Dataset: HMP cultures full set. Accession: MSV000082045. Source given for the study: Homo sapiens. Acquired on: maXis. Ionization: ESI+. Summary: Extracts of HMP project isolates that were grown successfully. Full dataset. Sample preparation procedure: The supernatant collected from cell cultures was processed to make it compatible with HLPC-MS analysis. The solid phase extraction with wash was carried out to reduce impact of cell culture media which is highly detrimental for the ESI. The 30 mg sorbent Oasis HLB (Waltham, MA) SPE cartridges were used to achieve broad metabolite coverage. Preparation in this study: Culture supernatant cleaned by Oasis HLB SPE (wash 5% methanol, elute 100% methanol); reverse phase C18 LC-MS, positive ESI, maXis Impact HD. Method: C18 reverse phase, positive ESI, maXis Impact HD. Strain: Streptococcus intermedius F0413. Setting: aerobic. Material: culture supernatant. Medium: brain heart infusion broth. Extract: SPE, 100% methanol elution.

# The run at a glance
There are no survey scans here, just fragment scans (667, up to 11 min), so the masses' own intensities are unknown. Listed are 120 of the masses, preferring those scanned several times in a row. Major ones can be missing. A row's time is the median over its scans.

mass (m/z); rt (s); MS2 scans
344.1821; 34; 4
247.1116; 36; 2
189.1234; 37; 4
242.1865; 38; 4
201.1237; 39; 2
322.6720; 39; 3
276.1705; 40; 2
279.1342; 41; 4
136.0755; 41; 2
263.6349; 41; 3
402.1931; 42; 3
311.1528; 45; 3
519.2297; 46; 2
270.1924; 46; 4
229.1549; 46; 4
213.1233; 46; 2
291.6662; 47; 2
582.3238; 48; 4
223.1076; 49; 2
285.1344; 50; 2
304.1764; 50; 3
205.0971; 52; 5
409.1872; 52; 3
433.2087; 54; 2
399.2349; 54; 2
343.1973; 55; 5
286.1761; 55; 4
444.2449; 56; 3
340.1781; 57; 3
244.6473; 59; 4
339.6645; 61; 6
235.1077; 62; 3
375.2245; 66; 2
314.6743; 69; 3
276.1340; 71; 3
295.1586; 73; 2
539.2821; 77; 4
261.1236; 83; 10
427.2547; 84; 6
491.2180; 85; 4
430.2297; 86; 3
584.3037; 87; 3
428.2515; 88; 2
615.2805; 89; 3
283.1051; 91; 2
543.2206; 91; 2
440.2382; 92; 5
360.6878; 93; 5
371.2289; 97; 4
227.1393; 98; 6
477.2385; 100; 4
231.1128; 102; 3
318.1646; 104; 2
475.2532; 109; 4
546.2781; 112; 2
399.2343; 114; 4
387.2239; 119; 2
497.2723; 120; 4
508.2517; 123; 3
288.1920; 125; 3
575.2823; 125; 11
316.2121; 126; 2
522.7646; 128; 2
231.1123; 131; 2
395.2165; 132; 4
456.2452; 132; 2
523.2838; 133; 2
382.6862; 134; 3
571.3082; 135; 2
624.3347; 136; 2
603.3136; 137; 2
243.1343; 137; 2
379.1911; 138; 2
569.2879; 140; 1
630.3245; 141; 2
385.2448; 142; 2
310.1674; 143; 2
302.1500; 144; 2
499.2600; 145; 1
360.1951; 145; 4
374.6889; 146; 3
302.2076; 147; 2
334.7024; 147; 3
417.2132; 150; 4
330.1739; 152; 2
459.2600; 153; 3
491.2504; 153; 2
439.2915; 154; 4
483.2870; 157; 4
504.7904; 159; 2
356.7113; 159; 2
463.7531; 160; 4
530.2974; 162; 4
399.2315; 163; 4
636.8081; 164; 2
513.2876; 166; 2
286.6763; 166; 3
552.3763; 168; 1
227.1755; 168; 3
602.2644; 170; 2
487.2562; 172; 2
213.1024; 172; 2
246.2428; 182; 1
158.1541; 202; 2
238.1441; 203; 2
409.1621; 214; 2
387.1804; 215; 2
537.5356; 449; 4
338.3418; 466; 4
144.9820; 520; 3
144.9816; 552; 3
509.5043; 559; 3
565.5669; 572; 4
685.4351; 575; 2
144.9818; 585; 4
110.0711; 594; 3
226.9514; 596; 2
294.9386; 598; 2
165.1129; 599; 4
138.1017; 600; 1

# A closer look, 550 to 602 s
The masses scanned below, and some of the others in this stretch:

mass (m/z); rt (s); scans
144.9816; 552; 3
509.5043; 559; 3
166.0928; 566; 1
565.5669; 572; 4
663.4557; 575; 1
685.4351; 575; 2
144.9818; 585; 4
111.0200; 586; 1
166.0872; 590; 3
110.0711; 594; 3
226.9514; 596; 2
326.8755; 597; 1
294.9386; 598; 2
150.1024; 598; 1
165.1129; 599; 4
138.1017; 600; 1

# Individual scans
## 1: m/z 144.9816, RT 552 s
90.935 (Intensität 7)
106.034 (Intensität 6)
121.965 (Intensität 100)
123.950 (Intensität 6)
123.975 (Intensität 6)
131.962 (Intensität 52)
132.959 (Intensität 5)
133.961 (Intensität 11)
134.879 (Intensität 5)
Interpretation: Reads as inorganic or metal-containing ion. (p = 0.80)

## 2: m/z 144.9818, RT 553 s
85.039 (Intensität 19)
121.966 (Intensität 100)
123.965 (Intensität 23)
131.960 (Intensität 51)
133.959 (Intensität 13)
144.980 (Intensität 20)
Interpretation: Reads as inorganic or metal-containing ion. (p = 0.80)

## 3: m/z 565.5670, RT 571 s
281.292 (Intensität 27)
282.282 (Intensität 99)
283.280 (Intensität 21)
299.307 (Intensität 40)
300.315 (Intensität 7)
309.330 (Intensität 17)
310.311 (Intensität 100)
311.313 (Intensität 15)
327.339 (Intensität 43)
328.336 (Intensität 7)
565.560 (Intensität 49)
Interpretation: Likely N-[2-(hexadecanoylamino)ethyl]octadecanamide, CCCCCCCCCCCCCCCCCC(=O)NCCNC(=O)CCCCCCCCCCCCCCC or a close isomer (C36H72N2O2, [M+H]+). This scan alone may not settle the call. (p = 0.74)

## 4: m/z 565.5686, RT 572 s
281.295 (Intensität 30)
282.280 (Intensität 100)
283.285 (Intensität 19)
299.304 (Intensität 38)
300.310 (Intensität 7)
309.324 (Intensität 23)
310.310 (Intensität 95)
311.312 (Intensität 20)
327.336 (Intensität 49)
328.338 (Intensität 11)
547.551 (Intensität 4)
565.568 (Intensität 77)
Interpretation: Likely N-[2-(hexadecanoylamino)ethyl]octadecanamide, CCCCCCCCCCCCCCCCCC(=O)NCCNC(=O)CCCCCCCCCCCCCCC or a close isomer (C36H72N2O2, [M+H]+). (p = 0.72)

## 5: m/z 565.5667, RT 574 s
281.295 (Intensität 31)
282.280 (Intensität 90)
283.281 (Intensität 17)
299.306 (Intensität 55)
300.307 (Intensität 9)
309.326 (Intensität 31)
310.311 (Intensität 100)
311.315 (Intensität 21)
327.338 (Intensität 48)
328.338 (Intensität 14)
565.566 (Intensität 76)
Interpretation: Likely N-[2-(hexadecanoylamino)ethyl]octadecanamide, CCCCCCCCCCCCCCCCCC(=O)NCCNC(=O)CCCCCCCCCCCCCCC or a close isomer (C36H72N2O2, [M+H]+). (p = 0.73) Class: Fatty Acyls.

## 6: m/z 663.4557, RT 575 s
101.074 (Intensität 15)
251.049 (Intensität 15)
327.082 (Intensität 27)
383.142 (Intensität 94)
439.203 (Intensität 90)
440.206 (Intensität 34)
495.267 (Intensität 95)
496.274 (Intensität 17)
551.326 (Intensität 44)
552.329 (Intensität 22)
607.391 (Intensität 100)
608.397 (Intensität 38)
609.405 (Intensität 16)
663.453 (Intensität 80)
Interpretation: Tentative: Tris(2,4-di-tert-butylphenyl)phosphate (C42H63O4P, [M+H]+), CC(C)(C)c1ccc(OP(=O)(Oc2ccc(C(C)(C)C)cc2C(C)(C)C)Oc2ccc(C(C)(C)C)cc2C(C)(C)C)c(C(C)(C)C)c1, or a close isomer.

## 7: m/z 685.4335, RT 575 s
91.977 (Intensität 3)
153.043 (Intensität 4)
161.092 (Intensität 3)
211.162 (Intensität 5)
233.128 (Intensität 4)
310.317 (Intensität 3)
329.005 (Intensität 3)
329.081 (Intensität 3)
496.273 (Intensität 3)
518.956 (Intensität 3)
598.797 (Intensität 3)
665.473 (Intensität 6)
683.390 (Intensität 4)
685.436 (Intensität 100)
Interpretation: Appears at about the same time as scan 6, and together they fit one molecule, C42H63O4P, as [M+H]+ there and [M+Na]+ here. So this ion is probably C42H63NaO4P+.

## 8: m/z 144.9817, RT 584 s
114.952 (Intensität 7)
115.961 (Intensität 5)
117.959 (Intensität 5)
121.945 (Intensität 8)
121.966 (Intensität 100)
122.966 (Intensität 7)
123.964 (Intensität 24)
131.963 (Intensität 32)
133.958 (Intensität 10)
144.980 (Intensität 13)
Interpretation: Reads as inorganic or metal-containing ion. (p = 0.80)

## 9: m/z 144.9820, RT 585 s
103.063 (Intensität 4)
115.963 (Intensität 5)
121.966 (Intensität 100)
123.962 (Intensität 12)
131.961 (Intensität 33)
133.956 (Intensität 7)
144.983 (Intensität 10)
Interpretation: Reads as inorganic or metal-containing ion. (p = 0.80)

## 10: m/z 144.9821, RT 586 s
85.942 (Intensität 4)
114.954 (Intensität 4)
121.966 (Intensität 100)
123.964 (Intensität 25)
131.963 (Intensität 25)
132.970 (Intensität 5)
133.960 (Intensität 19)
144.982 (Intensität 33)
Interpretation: Reads as inorganic or metal-containing ion. (p = 0.80)

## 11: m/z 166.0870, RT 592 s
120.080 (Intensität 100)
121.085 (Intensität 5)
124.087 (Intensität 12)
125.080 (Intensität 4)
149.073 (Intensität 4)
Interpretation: Likely Phenylalanine, NC(Cc1ccccc1)C(=O)O (C9H11NO2, [M+H]+). This scan alone may not settle the call. (p = 0.75).
Structure candidates for C9H11NO2 [M+H]+, most likely first: Phenylalanine, NC(Cc1ccccc1)C(=O)O 0.75; none of these 0.25

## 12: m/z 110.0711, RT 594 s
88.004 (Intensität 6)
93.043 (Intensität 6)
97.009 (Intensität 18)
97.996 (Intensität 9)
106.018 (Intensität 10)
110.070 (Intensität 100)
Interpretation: Ion C5H8N3+, likely [M+H]+ of C5H7N3; structure open.

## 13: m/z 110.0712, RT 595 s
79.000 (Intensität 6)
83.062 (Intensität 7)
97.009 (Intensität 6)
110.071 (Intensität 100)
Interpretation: Best ion formula, uncertain: C5H8N3+. This scan alone may not settle the call.

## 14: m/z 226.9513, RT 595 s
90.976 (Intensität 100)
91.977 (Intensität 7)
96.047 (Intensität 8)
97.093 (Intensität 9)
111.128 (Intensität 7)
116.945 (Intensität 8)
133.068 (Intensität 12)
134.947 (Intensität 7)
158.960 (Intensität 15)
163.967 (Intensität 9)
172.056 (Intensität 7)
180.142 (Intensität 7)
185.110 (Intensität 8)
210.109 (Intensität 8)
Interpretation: Reads as salt cluster ion. This scan alone may not settle the call. (p = 0.95)

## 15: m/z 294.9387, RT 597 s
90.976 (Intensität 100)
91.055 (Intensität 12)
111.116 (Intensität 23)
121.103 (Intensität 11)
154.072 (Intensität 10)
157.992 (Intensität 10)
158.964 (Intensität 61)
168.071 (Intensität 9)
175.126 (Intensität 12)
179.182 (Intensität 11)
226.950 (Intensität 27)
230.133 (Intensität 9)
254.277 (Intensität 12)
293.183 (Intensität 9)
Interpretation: Small ions: 91.055 C7H7+.

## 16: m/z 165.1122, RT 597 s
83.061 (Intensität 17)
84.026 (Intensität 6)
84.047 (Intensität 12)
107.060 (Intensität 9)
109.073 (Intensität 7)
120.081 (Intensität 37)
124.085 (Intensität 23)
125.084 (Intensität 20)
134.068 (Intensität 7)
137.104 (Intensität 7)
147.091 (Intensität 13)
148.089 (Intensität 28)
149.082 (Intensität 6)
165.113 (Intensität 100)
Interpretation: Best ion formula, uncertain: C8H13N4+. This scan alone may not settle the call.

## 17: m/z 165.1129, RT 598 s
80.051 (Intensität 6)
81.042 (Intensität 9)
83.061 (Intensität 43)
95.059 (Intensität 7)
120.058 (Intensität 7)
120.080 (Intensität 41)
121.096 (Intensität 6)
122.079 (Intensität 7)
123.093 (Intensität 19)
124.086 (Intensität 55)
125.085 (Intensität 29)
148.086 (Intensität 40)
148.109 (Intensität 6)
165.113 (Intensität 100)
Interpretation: The ion is C8H13N4+. This scan alone may not settle the call.

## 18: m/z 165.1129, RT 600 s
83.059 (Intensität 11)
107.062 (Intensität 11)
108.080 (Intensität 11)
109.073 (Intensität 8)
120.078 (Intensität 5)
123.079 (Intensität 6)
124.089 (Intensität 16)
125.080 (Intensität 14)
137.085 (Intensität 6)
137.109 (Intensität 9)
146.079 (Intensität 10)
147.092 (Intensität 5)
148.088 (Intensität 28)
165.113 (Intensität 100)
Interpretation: Best ion formula, uncertain: C8H13N4+.

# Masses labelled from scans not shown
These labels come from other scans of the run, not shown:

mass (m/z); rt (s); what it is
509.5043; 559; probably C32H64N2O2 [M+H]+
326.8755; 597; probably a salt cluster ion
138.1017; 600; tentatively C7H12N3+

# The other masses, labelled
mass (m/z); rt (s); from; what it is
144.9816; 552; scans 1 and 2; probably an inorganic or metal-containing ion
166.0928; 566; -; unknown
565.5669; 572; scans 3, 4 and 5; likely N-[2-(hexadecanoylamino)ethyl]octadecanamide or an isomer, C36H72N2O2 [M+H]+, usually a lab contaminant
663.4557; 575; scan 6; tentatively Tris(2,4-di-tert-butylphenyl)phosphate or an isomer, C42H63O4P [M+H]+, usually a lab contaminant
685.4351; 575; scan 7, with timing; probably [M+Na]+ of the molecule that gives 663.4557 (tentatively Tris(2,4-di-tert-butylphenyl)phosphate or an isomer), usually a lab contaminant
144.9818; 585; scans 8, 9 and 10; probably an inorganic or metal-containing ion
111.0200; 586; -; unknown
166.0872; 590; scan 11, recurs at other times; likely Phenylalanine, C9H11NO2 [M+H]+ (perhaps background, or a peak's tail)
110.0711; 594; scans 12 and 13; probably C5H7N3 [M+H]+
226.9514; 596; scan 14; probably a salt cluster ion
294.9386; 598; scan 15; unknown
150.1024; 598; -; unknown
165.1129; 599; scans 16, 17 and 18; tentatively C8H13N4+

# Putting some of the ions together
- At 575 s, 2 masses probably come from one molecule, tentatively Tris(2,4-di-tert-butylphenyl)phosphate or an isomer (C42H63O4P), usually a lab contaminant: 663.4557 [M+H]+ and 685.4351 [M+Na]+.